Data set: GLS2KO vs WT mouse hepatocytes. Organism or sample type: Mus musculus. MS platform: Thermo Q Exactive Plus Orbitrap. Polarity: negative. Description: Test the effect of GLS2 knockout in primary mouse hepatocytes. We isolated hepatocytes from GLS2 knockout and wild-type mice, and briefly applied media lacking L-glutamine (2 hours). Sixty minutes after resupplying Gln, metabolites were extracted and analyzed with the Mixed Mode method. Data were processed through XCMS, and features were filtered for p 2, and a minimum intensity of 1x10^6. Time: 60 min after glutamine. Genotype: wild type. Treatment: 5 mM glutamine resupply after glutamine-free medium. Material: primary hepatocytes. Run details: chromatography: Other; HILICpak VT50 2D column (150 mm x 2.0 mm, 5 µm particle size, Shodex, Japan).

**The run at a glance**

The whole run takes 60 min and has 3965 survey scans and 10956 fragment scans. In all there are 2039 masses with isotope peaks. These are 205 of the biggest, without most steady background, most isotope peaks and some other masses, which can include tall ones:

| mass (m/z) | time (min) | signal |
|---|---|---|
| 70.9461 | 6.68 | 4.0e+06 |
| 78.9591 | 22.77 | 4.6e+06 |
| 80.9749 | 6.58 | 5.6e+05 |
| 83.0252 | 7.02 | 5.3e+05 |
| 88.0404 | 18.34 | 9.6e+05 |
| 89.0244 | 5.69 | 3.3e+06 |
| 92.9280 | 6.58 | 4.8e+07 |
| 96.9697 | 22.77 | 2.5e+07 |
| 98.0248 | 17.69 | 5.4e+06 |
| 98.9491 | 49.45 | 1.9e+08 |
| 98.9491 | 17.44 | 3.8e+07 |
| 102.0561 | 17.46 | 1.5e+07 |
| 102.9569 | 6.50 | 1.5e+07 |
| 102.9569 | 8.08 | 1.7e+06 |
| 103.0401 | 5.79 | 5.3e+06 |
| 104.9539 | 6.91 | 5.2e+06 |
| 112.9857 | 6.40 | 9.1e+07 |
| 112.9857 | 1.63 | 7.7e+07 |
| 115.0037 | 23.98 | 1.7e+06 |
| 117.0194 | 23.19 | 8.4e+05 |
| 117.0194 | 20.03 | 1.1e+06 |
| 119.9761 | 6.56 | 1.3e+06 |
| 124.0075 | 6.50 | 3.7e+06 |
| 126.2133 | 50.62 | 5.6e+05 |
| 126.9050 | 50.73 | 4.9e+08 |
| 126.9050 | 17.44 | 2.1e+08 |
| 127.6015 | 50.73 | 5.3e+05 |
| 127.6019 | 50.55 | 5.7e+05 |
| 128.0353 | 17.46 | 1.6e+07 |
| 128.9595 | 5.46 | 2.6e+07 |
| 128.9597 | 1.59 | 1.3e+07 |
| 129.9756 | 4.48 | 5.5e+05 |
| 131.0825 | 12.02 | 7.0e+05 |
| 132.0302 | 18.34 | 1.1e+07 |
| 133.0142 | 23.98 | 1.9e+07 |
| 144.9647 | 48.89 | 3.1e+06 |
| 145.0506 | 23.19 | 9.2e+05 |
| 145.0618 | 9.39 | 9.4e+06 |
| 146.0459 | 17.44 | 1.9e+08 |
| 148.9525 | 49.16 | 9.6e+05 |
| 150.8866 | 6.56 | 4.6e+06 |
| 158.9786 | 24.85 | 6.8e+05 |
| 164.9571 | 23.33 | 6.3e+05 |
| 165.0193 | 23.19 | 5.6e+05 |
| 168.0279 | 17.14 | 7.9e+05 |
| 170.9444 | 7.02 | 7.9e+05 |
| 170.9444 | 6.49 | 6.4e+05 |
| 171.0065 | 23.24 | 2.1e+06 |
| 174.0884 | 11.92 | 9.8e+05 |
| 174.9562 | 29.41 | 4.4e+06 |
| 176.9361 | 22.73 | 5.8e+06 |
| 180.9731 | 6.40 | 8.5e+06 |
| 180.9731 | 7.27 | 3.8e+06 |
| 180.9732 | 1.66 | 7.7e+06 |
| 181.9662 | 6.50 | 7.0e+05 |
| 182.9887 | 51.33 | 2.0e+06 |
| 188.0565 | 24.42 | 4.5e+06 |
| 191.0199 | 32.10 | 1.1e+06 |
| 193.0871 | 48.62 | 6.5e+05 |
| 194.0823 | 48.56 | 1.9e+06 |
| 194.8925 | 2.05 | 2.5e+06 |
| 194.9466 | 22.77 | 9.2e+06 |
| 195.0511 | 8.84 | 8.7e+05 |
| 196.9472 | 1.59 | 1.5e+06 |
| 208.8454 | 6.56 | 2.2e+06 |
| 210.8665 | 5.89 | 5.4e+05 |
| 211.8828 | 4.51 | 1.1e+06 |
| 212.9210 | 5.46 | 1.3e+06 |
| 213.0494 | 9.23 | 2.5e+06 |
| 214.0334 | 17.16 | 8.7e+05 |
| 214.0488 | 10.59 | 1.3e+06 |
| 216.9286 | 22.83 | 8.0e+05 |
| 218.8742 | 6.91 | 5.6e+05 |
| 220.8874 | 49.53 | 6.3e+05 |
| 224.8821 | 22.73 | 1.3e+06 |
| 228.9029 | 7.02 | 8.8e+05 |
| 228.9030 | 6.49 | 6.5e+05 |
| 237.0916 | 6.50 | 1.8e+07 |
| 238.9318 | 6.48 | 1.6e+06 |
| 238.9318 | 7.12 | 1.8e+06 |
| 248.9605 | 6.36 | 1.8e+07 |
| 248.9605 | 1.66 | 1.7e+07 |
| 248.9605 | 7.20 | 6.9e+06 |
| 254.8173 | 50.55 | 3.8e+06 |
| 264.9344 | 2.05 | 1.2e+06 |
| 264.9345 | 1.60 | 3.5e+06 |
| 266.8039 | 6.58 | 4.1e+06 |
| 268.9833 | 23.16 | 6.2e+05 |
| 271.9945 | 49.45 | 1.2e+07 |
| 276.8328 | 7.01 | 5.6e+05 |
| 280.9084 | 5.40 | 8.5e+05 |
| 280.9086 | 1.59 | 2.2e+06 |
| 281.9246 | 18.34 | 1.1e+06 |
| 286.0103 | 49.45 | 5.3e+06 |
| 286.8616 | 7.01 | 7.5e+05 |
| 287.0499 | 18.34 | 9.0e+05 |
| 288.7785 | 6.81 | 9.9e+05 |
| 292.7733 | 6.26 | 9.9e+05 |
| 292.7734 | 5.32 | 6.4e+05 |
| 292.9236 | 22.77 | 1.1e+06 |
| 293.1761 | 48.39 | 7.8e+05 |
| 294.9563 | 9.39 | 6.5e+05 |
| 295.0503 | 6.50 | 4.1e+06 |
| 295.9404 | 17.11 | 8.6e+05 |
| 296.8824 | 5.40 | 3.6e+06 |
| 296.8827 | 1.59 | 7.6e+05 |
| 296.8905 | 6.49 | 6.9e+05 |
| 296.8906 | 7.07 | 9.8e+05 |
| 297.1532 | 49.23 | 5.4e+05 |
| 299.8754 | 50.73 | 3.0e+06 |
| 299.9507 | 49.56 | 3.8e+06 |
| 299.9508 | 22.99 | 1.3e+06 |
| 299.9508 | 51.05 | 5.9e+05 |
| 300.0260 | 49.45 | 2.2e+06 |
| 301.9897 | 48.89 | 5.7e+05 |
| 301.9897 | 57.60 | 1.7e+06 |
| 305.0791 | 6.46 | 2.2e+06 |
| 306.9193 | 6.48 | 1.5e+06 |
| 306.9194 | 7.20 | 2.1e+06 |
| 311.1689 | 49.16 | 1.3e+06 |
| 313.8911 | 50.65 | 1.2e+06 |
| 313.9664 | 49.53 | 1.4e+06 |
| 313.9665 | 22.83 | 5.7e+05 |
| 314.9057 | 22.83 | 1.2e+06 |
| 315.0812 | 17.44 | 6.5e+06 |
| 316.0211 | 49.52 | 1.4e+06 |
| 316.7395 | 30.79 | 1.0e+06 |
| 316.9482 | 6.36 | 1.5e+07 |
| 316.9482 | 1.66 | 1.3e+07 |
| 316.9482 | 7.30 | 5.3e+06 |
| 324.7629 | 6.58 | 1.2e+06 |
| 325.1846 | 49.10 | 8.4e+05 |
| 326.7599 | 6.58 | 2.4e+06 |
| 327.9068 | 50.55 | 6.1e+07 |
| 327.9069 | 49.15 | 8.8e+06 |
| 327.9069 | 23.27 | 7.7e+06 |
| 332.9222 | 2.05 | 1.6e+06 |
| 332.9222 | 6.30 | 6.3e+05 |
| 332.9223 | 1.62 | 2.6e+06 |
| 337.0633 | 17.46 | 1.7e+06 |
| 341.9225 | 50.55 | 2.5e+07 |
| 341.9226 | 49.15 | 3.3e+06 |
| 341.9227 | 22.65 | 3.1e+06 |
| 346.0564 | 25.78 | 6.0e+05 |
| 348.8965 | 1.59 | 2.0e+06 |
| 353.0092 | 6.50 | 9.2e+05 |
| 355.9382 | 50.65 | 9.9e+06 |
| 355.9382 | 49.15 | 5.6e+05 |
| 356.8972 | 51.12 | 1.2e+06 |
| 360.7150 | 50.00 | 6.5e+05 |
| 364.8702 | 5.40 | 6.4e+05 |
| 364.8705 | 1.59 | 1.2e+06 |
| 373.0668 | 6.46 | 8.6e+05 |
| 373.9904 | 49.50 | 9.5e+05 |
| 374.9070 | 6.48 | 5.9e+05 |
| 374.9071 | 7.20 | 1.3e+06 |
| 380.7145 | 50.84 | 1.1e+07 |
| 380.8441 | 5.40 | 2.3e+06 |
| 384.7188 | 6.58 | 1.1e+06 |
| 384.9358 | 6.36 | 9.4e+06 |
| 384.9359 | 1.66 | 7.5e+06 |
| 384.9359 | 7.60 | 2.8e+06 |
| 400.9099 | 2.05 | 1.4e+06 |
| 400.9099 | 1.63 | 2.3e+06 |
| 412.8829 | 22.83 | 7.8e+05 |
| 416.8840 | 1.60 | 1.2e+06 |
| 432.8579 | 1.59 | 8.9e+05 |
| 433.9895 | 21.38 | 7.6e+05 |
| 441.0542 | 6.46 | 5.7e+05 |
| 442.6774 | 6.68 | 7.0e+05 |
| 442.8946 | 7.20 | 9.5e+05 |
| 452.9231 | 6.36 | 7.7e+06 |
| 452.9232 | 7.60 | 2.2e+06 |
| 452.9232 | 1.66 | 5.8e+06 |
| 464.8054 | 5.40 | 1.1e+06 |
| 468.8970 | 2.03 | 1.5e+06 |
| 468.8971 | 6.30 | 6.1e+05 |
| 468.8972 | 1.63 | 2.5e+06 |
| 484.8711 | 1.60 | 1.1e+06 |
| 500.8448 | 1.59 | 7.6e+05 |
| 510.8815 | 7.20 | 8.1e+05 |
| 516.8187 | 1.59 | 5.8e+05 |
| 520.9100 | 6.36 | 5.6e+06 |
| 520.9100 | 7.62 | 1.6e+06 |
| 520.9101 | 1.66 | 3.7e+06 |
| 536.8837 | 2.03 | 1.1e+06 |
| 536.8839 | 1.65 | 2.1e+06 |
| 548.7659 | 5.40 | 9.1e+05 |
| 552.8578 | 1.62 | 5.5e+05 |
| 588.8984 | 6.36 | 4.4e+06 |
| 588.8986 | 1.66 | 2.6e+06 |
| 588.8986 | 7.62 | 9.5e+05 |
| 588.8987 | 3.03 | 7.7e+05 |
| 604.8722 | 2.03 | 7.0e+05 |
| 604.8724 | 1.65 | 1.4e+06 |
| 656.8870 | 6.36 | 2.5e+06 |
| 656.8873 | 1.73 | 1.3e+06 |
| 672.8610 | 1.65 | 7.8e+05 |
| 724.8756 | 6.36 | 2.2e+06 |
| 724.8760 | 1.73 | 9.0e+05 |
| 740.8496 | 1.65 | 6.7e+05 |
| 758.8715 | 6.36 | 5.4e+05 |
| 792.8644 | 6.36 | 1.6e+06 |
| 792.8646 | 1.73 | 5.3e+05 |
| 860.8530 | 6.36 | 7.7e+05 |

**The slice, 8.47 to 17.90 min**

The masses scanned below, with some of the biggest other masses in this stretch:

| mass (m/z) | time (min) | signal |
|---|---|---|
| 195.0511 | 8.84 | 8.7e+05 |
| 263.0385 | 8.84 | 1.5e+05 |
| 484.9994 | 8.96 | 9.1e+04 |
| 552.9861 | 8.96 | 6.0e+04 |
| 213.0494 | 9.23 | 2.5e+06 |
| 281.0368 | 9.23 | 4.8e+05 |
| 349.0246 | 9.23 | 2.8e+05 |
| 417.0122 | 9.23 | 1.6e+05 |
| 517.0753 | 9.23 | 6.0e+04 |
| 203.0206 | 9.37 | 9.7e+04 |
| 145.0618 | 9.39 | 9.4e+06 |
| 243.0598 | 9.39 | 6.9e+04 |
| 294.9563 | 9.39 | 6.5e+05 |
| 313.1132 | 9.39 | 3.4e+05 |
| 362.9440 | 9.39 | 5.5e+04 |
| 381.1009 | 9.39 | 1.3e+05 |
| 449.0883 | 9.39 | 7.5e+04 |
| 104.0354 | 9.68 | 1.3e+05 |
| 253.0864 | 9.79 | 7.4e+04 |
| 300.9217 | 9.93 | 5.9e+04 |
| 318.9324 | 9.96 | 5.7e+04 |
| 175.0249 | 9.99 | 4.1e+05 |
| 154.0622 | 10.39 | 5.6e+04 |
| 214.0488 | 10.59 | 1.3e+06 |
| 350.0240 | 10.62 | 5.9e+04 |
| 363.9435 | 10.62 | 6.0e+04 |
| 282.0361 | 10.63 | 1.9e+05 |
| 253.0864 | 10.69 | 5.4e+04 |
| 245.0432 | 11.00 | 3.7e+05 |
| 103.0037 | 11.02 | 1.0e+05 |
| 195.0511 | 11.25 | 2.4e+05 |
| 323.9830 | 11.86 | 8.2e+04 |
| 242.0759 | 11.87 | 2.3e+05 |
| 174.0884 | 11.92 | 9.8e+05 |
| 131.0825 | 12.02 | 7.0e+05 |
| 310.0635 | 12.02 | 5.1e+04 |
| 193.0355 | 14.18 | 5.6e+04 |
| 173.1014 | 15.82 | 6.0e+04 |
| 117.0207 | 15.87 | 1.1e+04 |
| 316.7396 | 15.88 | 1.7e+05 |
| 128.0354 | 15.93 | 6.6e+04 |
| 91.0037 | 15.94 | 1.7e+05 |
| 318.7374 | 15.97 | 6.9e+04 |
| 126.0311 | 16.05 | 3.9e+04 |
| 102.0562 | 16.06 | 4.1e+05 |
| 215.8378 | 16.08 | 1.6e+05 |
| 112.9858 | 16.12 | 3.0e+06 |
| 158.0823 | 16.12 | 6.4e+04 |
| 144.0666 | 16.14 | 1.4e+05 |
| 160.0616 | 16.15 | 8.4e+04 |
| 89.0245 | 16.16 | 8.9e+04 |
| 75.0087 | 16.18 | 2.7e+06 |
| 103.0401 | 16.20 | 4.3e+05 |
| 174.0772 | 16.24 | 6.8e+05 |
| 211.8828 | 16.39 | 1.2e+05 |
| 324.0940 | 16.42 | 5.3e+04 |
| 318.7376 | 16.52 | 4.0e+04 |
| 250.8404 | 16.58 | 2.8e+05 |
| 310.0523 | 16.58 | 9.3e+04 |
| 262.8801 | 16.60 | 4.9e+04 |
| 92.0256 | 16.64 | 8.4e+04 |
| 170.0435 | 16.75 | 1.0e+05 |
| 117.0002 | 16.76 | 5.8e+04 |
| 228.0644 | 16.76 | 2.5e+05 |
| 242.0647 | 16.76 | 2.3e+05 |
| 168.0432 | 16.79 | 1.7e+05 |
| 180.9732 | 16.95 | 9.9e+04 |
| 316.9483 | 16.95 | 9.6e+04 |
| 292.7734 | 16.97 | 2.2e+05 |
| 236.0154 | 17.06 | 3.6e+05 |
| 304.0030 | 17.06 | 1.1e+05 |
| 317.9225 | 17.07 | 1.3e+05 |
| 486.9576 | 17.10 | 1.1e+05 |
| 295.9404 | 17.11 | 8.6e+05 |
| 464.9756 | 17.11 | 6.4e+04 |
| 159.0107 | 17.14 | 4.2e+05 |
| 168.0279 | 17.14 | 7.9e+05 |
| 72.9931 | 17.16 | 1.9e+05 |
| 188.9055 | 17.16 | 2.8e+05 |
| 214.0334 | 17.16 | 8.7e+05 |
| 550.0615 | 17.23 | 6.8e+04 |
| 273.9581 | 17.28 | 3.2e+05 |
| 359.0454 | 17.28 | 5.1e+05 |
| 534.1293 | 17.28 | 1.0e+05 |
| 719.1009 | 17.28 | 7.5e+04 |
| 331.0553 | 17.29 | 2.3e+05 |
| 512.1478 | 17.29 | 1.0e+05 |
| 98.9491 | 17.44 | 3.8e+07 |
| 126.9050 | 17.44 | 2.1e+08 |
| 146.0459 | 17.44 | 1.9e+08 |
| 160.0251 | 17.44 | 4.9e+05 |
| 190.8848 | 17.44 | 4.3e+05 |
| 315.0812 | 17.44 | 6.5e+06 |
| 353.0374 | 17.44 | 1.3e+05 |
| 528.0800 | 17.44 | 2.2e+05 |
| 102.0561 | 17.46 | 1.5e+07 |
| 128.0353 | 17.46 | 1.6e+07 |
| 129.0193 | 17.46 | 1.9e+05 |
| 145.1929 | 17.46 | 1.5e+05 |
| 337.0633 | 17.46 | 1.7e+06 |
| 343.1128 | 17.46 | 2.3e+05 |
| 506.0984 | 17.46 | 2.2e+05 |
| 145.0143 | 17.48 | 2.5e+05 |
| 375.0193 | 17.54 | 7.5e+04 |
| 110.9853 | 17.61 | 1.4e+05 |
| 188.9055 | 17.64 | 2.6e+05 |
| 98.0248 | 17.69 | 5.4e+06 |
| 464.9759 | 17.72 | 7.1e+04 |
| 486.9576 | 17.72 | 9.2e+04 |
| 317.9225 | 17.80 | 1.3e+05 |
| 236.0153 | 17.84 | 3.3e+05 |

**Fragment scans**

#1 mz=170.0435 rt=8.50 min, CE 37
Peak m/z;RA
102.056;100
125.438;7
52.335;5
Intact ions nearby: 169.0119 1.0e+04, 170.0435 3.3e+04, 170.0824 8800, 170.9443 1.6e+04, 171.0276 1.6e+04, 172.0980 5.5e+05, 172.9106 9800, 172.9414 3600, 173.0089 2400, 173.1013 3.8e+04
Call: Ion formula probably C5H9NNaO4-. Another ion of the same compound would help confirm this. Confidence 0.88.
Peak assignments:
- m/z 102.056 C4H8NO2- (loss of CHNaO2)

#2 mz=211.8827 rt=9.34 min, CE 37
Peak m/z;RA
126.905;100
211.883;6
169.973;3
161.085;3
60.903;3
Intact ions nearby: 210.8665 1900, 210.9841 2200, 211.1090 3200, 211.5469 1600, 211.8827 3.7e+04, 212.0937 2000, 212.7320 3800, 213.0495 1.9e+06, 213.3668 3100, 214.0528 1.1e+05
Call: Reads as inorganic or metal-containing ion. Confidence 0.65.

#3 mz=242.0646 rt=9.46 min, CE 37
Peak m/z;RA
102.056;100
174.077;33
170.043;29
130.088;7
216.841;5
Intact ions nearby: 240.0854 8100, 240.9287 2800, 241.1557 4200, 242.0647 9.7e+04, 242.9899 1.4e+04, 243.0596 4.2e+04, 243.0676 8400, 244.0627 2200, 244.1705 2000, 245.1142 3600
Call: Ion C8H13NNaO6-, likely [M-H+HCOONa]- of C7H13NO4; structure open. Another ion of the same compound would help confirm this. Confidence 0.92.
Peak assignments:
- m/z 102.056 C4H8NO2-
- m/z 130.088 C6H12NO2-
- m/z 170.043 C5H9NNaO4- (loss of C3H4O2)
- m/z 174.077 C7H12NO4- (loss of CHNaO2)

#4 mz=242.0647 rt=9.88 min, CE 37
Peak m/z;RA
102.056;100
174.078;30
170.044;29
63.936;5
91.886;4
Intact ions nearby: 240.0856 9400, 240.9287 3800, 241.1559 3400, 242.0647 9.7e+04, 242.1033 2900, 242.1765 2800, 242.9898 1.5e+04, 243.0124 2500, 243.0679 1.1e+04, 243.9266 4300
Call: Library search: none. No formula scored well.

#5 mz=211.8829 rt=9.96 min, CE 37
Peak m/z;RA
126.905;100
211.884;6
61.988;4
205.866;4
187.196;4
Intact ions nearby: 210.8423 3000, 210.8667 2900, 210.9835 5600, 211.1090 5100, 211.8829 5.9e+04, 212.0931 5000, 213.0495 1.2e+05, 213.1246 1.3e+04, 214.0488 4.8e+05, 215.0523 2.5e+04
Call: Reads as inorganic or metal-containing ion. Confidence 0.65.

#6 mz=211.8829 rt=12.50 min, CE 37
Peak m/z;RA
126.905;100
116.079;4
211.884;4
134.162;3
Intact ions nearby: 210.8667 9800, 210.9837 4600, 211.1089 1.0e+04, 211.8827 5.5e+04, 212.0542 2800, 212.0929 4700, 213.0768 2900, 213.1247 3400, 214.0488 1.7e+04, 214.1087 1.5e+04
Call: Reads as inorganic or metal-containing ion. Confidence 0.65.

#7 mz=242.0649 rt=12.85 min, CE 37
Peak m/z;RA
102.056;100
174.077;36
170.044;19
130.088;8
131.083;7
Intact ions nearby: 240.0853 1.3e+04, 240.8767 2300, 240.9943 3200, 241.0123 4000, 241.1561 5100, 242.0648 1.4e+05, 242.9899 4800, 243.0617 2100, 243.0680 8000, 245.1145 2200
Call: Ion C8H13NNaO6-, likely [M-H+HCOONa]- of C7H13NO4; structure open. Another ion of the same compound would help confirm this. Confidence 0.92.
Peak assignments:
- m/z 102.056 C4H8NO2-
- m/z 130.088 C6H12NO2-
- m/z 170.044 C5H9NNaO4- (loss of C3H4O2)
- m/z 174.077 C7H12NO4- (loss of CHNaO2)

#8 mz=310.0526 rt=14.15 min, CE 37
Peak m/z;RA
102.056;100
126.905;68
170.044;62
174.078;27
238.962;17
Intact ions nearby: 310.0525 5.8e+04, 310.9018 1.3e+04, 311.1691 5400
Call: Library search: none. No formula scored well.

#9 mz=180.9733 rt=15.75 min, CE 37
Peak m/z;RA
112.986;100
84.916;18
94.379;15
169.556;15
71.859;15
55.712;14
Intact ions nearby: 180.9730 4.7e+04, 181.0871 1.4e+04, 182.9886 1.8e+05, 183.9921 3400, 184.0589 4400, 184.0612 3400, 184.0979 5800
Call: Ion C3HF3NaO4-, likely [M-H+HCOONa]- of C2HF3O2; structure open. Another ion of the same compound would help confirm this. Confidence 0.75.
Peak assignments:
- m/z 112.986 C2F3O2- (loss of CHNaO2)

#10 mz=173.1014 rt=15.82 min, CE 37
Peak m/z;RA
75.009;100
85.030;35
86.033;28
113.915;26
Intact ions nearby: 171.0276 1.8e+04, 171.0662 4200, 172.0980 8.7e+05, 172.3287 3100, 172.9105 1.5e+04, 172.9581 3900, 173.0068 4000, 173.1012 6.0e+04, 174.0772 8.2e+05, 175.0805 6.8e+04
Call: The ion is C8H14NO3-. The selected precursor is its M+1 isotope peak. Confidence 0.98.

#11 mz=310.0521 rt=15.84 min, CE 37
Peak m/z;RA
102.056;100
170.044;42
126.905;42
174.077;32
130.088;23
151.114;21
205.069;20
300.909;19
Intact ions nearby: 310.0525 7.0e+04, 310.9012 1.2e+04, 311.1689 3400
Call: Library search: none. No formula scored well.

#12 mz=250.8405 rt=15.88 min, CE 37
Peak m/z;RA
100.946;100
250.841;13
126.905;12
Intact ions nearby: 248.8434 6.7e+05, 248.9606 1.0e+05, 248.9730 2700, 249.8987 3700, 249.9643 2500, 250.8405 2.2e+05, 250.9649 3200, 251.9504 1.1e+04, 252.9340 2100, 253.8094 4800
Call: Reads as inorganic or metal-containing ion. Confidence 0.65.

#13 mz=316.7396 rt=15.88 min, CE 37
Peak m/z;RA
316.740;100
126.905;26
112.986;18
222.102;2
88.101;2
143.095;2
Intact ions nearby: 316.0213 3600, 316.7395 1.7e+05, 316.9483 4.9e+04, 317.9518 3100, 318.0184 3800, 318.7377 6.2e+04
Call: Reads as inorganic or metal-containing ion. Confidence 0.65.

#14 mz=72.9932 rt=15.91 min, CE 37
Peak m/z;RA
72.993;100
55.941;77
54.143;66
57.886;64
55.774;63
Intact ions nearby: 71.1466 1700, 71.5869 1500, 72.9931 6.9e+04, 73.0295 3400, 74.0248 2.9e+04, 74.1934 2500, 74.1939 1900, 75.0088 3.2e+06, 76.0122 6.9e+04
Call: The ion is C2HO3-. This scan alone may not settle the call. Some main peaks are unassigned, so the spectrum may be mixed.

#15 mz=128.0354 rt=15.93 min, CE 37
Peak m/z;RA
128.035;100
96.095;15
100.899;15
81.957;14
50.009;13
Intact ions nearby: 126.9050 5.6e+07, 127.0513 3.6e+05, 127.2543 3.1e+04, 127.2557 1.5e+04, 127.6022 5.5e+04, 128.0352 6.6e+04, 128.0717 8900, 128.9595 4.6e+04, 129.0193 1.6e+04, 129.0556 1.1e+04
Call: The ion is C5H6NO3-.

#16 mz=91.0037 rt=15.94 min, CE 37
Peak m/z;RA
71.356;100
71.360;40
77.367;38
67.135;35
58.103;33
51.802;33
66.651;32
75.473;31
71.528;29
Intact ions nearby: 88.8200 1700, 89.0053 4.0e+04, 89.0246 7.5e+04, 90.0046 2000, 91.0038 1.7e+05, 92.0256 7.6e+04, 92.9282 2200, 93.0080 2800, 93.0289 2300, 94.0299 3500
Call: Ion formula probably C2H3O4-. Another ion of the same compound would help confirm this. Some main peaks are unassigned, so the spectrum may be mixed.

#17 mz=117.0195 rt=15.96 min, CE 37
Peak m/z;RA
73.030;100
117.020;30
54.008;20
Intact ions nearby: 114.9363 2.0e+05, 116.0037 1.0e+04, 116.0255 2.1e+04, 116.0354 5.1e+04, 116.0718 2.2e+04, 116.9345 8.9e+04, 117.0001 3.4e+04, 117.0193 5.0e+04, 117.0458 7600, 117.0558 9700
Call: Ion C4H5O4-, likely [M-H]- of C4H6O4; structure open. This scan alone may not settle the call. Confidence 0.89. The spectrum may be mixed.
Possible structures for C4H6O4 [M-H]- (probability):
- Succinic acid, O=C(O)CCC(=O)O 32%
- 2-(2-hydroxyoxiran-2-yl)acetic acid, O=C(O)CC1(O)CO1 6%
- Methylmalonic acid, CC(C(=O)O)C(=O)O 4%
- something else 58%
Peak assignments:
- m/z 73.030 C3H5O2- (loss of CO2)
- m/z 117.020 C4H5O4- precursor

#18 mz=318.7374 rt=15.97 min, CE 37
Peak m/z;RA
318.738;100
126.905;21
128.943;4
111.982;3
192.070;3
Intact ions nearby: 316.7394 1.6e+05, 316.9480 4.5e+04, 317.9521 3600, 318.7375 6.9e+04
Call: Reads as inorganic or metal-containing ion. Confidence 0.65.

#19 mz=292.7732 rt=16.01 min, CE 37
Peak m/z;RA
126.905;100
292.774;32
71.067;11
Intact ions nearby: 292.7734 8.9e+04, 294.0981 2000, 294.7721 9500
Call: Reads as inorganic or metal-containing ion. Confidence 0.65.

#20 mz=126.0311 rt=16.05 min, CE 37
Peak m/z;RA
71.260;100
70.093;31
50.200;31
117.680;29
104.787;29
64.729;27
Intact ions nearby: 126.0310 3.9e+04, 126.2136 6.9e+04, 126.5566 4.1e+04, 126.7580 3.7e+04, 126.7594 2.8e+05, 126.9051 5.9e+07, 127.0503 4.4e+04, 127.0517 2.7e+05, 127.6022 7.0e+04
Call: Ion formula probably C4H4N3O2-. Another ion of the same compound would help confirm this. Some main peaks are unassigned, so the spectrum may be mixed. The spectrum may be mixed.

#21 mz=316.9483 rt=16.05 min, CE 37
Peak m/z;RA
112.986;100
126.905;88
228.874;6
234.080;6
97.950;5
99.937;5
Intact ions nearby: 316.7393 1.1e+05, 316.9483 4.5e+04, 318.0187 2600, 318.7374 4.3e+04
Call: Reads as inorganic or metal-containing ion. Confidence 0.65. The spectrum may be mixed.

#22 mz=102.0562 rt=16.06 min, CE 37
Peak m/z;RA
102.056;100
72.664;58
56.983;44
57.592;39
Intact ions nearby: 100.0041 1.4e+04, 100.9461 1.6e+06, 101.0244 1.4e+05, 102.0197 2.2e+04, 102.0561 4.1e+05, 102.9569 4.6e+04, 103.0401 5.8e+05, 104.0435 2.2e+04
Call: Ion formula probably C4H8NO2-. May be an in-source fragment. Some main peaks are unassigned, so the spectrum may be mixed.

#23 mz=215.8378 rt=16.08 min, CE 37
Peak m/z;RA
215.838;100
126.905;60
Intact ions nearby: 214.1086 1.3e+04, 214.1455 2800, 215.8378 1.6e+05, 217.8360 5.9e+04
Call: Reads as inorganic or metal-containing ion. Confidence 0.65.

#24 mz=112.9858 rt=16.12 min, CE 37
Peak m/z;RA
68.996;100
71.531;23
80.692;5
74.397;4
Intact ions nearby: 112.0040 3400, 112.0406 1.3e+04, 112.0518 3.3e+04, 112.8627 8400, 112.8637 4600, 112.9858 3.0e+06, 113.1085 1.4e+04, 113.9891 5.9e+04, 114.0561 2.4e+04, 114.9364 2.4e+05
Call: Ion C2F3O2-, likely [M-H]- of C2HF3O2; structure open. This scan alone may not settle the call. Confidence 0.91.
Possible structures for C2HF3O2 [M-H]- (probability):
- Trifluoroacetic acid, O=C(O)C(F)(F)F 48%
- 2,2-difluoro-2-hydroxyacetyl fluoride, O=C(F)C(O)(F)F 13%
- fluoro 2,2-difluoroacetate, O=C(OF)C(F)F 3%
- something else 36%
Peak assignments:
- m/z 68.996 CF3- (loss of CO2)

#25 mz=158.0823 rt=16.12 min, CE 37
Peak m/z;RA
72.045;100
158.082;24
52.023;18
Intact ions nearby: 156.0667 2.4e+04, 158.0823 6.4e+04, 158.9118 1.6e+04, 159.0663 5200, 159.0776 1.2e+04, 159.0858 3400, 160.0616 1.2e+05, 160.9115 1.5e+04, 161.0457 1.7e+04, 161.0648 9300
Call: Ion C7H12NO3-, likely [M-H]- of C7H13NO3; structure open. This scan alone may not settle the call. Confidence 0.85.
Possible structures for C7H13NO3 [M-H]- (probability):
- 3-[acetyl(methyl)amino]-2-methylpropanoic acid, CC(=O)N(C)CC(C)C(=O)O 13%
- something else 87%
Peak assignments:
- m/z 72.045 C3H6NO- (loss of C4H6O2)
- m/z 158.082 C7H12NO3- precursor

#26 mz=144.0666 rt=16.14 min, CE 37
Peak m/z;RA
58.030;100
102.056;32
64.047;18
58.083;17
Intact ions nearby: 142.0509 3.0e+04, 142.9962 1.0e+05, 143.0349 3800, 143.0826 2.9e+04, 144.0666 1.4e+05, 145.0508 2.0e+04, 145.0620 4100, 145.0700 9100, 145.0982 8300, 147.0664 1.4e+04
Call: Tentatively 4-acetamidobutanoate, CC(=O)NCCCC(=O)O (C6H11NO3, [M-H]-). Confidence 0.60. Likely class: Carboxylic acids and derivatives.
Possible structures for C6H11NO3 [M-H]- (probability):
- 4-acetamidobutanoate, CC(=O)NCCCC(=O)O 60%
- 2-acetamidobutanoic acid, CCC(NC(C)=O)C(=O)O 7%
- something else 33%
Peak assignments:
- m/z 58.030 C2H4NO- (loss of C4H6O2)
- m/z 102.056 C4H8NO2- (loss of C2H2O)

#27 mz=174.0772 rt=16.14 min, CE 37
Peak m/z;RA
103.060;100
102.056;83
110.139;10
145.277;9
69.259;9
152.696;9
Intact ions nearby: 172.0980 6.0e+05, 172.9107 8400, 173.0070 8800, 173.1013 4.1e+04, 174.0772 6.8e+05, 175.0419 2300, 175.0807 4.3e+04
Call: Ion C7H12NO4-, likely [M-H]- of C7H13NO4; structure open. Some main peaks are unassigned, so the spectrum may be mixed.

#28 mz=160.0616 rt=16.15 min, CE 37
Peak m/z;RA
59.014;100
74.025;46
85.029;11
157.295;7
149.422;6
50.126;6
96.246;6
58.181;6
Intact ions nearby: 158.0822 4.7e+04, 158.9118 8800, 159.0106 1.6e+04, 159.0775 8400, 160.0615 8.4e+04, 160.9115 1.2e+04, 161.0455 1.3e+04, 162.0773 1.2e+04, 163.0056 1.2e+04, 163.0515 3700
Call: The ion is C6H10NO4-. Confidence 1.00.
Peak assignments:
- m/z 59.014 C2H3O2-
- m/z 74.025 C2H4NO2- (loss of C4H6O2)
- m/z 85.029 C4H5O2- (loss of C2H5NO2)

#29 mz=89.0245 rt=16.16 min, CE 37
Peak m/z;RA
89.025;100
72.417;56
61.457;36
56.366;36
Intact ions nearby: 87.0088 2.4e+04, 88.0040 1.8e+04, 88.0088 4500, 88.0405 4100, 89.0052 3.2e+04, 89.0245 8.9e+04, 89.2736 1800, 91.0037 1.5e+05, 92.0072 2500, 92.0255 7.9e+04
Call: The ion is C3H5O3-. This scan alone may not settle the call. Some main peaks are unassigned, so the spectrum may be mixed.

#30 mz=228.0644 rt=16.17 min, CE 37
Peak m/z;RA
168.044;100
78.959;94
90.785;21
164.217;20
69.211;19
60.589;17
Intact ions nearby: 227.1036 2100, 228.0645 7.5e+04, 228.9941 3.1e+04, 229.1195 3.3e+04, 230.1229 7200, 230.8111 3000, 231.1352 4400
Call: [M+HCOO]- of C5H14NO4P, probably Phosphocholine, C[N+](C)(C)CCOP(=O)([O-])O. Confidence 0.88.
Possible structures (probability):
- Phosphocholine, C[N+](C)(C)CCOP(=O)([O-])O as [M+HCOO]- 88%
- Demanyl phosphate, CN(C)CCOP(=O)(O)O as [M+CH3COO]- 3%
- something else 9%
Peak assignments:
- m/z 78.959 O3P- metaphosphate
- m/z 168.044 C4H11NO4P- (*[N+](C)(C)CCOP(=O)([O-])O)

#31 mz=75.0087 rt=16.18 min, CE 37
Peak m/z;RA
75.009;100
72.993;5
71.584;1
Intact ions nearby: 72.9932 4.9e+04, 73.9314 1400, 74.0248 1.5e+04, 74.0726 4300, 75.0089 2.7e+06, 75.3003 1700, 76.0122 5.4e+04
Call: The ion is C2H3O3-. May be an in-source fragment.

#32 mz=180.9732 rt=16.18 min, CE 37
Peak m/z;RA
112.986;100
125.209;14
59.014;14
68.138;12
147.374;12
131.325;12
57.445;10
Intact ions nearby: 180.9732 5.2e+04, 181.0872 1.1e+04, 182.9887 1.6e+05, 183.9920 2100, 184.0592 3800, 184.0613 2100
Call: Probably not a sample metabolite as such: salt cluster ion, C3H3O6Na2-. Confidence 0.97.

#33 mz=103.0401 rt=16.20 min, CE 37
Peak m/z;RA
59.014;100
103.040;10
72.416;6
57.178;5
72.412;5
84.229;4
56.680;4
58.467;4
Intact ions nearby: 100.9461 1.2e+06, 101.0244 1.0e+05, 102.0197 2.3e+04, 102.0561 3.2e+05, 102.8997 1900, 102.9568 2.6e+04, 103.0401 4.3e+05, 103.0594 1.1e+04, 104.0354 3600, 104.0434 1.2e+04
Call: The ion is C4H7O3-. This scan alone may not settle the call. Confidence 0.98.
Peak assignments:
- m/z 59.014 C2H3O2- (loss of C2H4O)
- m/z 103.040 C4H7O3- precursor

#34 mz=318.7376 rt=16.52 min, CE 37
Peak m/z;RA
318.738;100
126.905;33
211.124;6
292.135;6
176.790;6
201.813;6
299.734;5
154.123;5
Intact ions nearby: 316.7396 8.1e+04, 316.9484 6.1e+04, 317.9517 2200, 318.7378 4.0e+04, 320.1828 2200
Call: Reads as inorganic or metal-containing ion. Confidence 0.65.

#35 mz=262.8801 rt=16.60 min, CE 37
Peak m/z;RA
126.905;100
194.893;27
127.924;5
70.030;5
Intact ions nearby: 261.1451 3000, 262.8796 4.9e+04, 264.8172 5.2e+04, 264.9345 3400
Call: Reads as inorganic or metal-containing ion. Confidence 0.65.

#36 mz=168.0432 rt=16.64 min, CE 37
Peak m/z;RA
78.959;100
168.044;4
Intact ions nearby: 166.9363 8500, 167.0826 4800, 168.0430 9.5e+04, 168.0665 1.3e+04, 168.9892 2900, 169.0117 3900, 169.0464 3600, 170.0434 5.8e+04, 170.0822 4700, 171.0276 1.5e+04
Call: This mass peaks at the same time as that of scan 30, which has this ion among its fragments, so it may be a piece formed before the scan. From this scan alone: Ion C4H11NO4P-, likely [M-H]- of C4H12NO4P; structure open. Confidence 0.93.
Possible structures for C4H12NO4P [M-H]- (probability):
- Demanyl phosphate, CN(C)CCOP(=O)(O)O 36%
- (2-amino-2-methylpropyl) dihydrogen phosphate, CC(C)(N)COP(=O)(O)O 5%
- something else 59%
Peak assignments:
- m/z 78.959 O3P- (loss of C4H11NO)
- m/z 168.044 C4H11NO4P- precursor

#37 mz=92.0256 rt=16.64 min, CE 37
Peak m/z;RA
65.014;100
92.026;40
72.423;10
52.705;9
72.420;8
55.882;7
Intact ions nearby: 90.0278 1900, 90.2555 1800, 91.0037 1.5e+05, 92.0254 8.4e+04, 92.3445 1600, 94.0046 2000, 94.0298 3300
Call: The ion is C4H2N3-. May be an in-source fragment. Confidence 0.93.
Peak assignments:
- m/z 65.014 C3HN2- (loss of HCN)
- m/z 92.026 C4H2N3- precursor

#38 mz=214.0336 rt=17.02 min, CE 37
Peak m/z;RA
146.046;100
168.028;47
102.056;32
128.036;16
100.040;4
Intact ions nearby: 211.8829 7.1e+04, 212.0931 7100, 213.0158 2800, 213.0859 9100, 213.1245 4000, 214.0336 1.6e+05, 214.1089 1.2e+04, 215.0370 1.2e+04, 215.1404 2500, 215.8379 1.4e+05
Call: Ion formula probably C6H9NNaO6-. Another ion of the same compound would help confirm this. Confidence 0.89.
Peak assignments:
- m/z 102.056 C4H8NO2-
- m/z 128.036 C5H6NO3- (loss of CH3NaO3)
- m/z 146.046 C5H8NO4- (loss of CHNaO2)
- m/z 168.028 C5H7NNaO4- (loss of CH2O2)

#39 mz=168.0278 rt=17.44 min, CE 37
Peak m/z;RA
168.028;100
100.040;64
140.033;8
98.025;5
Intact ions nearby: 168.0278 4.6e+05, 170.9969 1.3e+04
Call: This mass peaks at the same time as that of scan 38, which has this ion among its fragments, so it may be a piece broken off in the ion source. Going by this scan only: Ion C5H7NNaO4-, likely [M+Na-2H]- of C5H9NO4; structure open. Another ion of the same compound would help confirm this. Confidence 0.92.
Peak assignments:
- m/z 98.025 C4H4NO2- (loss of CH3NaO2)
- m/z 100.040 C4H6NO2- (loss of CHNaO2)
- m/z 140.033 C4H7NNaO3- (loss of CO)
- m/z 168.028 C5H7NNaO4- precursor

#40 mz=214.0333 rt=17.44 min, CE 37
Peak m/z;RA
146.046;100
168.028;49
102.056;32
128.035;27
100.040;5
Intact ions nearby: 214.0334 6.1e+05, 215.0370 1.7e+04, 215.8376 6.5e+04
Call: Appears at about the same time as scan 39, and together they fit one molecule, C5H9NO4, as [M+Na-2H]- there and [M-H+HCOONa]- here. That would make the ion C6H9NNaO6-.
Peak assignments:
- m/z 100.040 C4H6NO2-
- m/z 102.056 C4H8NO2-
- m/z 128.035 C5H6NO3- (loss of CH3NaO3)
- m/z 146.046 C5H8NO4- (loss of CHNaO2)
- m/z 168.028 C5H7NNaO4- (loss of CH2O2)

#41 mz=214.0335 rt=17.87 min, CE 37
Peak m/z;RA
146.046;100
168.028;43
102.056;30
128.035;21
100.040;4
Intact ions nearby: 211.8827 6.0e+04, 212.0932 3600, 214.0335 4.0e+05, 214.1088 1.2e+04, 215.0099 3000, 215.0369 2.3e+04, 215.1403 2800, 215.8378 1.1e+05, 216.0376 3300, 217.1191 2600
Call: This mass peaks at the same time as that of scan 39, and the two masses fit one molecule, C5H9NO4, as [M+Na-2H]- there and [M-H+HCOONa]- here. So this ion is probably C6H9NNaO6-.
Peak assignments:
- m/z 100.040 C4H6NO2-
- m/z 102.056 C4H8NO2-
- m/z 128.035 C5H6NO3- (loss of CH3NaO3)
- m/z 146.046 C5H8NO4- (loss of CHNaO2)
- m/z 168.028 C5H7NNaO4- (loss of CH2O2)

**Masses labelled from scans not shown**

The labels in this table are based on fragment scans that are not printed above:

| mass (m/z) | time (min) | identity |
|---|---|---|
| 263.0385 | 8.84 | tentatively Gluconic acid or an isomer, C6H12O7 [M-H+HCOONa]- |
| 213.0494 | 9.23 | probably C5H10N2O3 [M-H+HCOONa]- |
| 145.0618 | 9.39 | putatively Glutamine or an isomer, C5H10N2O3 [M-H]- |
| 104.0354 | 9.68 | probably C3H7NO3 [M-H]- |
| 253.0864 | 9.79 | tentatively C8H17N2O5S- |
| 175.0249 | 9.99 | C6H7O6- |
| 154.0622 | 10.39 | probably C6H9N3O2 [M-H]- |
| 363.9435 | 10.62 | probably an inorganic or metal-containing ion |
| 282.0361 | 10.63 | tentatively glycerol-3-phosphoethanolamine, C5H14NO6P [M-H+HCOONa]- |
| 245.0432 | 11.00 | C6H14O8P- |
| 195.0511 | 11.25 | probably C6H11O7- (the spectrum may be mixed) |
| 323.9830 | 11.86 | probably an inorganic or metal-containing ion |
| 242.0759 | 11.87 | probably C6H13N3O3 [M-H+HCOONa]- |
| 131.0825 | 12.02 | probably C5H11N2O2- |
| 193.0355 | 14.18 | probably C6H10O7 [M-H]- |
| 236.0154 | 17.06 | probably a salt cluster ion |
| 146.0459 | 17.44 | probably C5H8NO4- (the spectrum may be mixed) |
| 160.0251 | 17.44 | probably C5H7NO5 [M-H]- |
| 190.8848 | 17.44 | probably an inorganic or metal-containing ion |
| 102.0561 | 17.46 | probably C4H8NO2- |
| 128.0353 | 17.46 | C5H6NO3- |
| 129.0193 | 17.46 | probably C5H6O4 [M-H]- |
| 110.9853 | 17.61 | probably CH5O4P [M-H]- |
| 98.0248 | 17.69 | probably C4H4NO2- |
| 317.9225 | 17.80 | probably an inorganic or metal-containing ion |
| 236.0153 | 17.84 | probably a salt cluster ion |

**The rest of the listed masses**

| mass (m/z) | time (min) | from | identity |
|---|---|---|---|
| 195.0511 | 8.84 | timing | probably [M-H]- of the molecule that gives 263.0385 (tentatively Gluconic acid or an isomer) |
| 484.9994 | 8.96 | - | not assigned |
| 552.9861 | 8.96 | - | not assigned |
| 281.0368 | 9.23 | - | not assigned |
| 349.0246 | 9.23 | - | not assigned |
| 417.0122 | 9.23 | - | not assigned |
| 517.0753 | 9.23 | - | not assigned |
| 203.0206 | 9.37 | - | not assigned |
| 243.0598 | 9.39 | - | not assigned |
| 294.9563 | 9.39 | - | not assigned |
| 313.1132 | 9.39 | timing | probably [2M+Na-2H]- of the molecule that gives 145.0618 (putatively Glutamine or an isomer) |
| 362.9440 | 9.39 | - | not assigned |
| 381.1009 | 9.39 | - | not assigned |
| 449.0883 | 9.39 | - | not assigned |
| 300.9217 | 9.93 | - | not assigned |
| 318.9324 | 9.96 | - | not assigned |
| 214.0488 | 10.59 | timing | probably [M-H]- of the molecule that gives 282.0361 (tentatively glycerol-3-phosphoethanolamine) |
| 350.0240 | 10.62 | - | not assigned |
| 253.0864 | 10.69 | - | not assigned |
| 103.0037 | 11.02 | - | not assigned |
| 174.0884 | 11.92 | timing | probably [M-H]- of the molecule that gives 242.0759 (C6H13N3O3) |
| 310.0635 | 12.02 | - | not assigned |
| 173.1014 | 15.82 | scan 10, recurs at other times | perhaps an isotope peak of C8H14NO3- (perhaps background, or a peak's tail) |
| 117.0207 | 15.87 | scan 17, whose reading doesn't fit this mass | not assigned |
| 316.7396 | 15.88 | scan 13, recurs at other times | probably an inorganic or metal-containing ion (perhaps background, or a peak's tail) |
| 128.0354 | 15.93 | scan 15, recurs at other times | probably C5H6NO3- (perhaps background, or a peak's tail) |
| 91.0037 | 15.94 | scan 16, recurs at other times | tentatively C2H3O4- (the spectrum may be mixed) (perhaps background, or a peak's tail) |
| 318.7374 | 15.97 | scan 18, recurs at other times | probably an inorganic or metal-containing ion (perhaps background, or a peak's tail) |
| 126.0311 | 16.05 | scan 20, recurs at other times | tentatively C4H4N3O2- (the spectrum may be mixed) (perhaps background, or a peak's tail) |
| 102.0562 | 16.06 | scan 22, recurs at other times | tentatively C4H8NO2- (the spectrum may be mixed) (perhaps background, or a peak's tail) |
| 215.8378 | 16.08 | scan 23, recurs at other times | probably an inorganic or metal-containing ion (perhaps background, or a peak's tail) |
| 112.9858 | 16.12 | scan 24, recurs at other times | probably C2HF3O2 [M-H]- (perhaps background, or a peak's tail) |
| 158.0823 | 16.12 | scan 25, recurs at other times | probably C7H13NO3 [M-H]- (perhaps background, or a peak's tail) |
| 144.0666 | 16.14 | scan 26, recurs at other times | tentatively 4-acetamidobutanoate, C6H11NO3 [M-H]- (perhaps background, or a peak's tail) |
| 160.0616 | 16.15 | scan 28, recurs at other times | C6H10NO4- (perhaps background, or a peak's tail) |
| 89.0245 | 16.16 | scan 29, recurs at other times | probably C3H5O3- (the spectrum may be mixed) (perhaps background, or a peak's tail) |
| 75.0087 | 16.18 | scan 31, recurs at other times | probably C2H3O3- (perhaps background, or a peak's tail) |
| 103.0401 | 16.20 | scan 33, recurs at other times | probably C4H7O3- (perhaps background, or a peak's tail) |
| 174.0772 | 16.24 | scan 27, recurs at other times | probably C7H13NO4 [M-H]- (the spectrum may be mixed) (perhaps background, or a peak's tail) |
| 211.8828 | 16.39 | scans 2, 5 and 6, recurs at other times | probably an inorganic or metal-containing ion (perhaps background, or a peak's tail) |
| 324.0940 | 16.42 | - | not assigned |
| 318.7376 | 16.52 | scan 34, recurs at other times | probably an inorganic or metal-containing ion (perhaps background, or a peak's tail) |
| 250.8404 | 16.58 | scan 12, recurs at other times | probably an inorganic or metal-containing ion (perhaps background, or a peak's tail) |
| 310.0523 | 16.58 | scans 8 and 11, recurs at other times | not assigned (perhaps background, or a peak's tail) |
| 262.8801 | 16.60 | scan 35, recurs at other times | probably an inorganic or metal-containing ion (perhaps background, or a peak's tail) |
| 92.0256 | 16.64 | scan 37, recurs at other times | probably C4H2N3- (perhaps background, or a peak's tail) |
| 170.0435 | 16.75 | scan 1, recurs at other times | tentatively C5H9NNaO4- (perhaps background, or a peak's tail) |
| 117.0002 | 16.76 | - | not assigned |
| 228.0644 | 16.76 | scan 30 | likely Phosphocholine, C5H14NO4P [M+HCOO]- |
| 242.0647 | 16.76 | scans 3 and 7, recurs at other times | probably C7H13NO4 [M-H+HCOONa]- (perhaps background, or a peak's tail) |
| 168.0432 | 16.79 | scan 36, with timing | C4H11NO4P-, probably an in-source fragment of the molecule that gives 228.0644 (likely Phosphocholine) |
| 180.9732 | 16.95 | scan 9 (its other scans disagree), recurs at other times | probably C2HF3O2 [M-H+HCOONa]- (perhaps background, or a peak's tail) |
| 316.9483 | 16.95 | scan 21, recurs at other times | probably an inorganic or metal-containing ion (perhaps background, or a peak's tail) |
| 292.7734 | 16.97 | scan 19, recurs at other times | probably an inorganic or metal-containing ion (perhaps background, or a peak's tail) |
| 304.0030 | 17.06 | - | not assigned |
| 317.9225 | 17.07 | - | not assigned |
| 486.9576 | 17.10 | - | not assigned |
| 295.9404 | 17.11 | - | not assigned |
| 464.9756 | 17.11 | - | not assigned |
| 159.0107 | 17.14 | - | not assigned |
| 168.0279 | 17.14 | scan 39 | probably C5H9NO4 [M+Na-2H]- |
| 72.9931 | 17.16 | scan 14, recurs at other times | probably C2HO3- (the spectrum may be mixed) (perhaps background, or a peak's tail) |
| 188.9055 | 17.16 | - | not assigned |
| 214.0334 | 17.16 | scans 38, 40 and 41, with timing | probably [M-H+HCOONa]- of the molecule that gives 168.0279 (C5H9NO4) |
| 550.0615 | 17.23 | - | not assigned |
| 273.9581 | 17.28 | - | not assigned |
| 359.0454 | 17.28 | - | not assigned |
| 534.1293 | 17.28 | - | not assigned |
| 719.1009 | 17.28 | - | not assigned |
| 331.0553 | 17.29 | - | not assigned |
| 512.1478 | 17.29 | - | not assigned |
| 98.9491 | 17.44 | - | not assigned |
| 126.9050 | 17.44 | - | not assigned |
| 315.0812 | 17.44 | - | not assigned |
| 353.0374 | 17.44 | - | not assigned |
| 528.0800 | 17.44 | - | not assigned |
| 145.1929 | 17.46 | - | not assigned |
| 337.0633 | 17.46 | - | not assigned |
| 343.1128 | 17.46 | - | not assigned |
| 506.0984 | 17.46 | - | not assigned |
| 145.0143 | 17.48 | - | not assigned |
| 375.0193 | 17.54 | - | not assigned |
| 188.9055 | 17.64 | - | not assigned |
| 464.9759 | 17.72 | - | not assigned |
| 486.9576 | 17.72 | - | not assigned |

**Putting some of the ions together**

- At 8.84 min, 2 masses probably come from one molecule, tentatively Gluconic acid or an isomer (C6H12O7): 263.0385 [M-H+HCOONa]- and 195.0511 [M-H]-.
- At 9.39 min, 2 masses probably come from one molecule, putatively Glutamine or an isomer (C5H10N2O3): 145.0618 [M-H]- and 313.1132 [2M+Na-2H]-.
- At 10.63 min, 2 masses probably come from one molecule, tentatively glycerol-3-phosphoethanolamine (C5H14NO6P): 282.0361 [M-H+HCOONa]- and 214.0488 [M-H]-.
- At 11.87 min, 2 masses probably come from one molecule, C6H13N3O3: 242.0759 [M-H+HCOONa]- and 174.0884 [M-H]-.
- At 16.76 min, 2 masses probably come from one molecule, likely Phosphocholine (C5H14NO4P): 228.0644 [M+HCOO]- and 168.0432 fragment.
- At 17.14 min, 2 masses probably come from one molecule, C5H9NO4: 168.0279 [M+Na-2H]- and 214.0334 [M-H+HCOONa]-.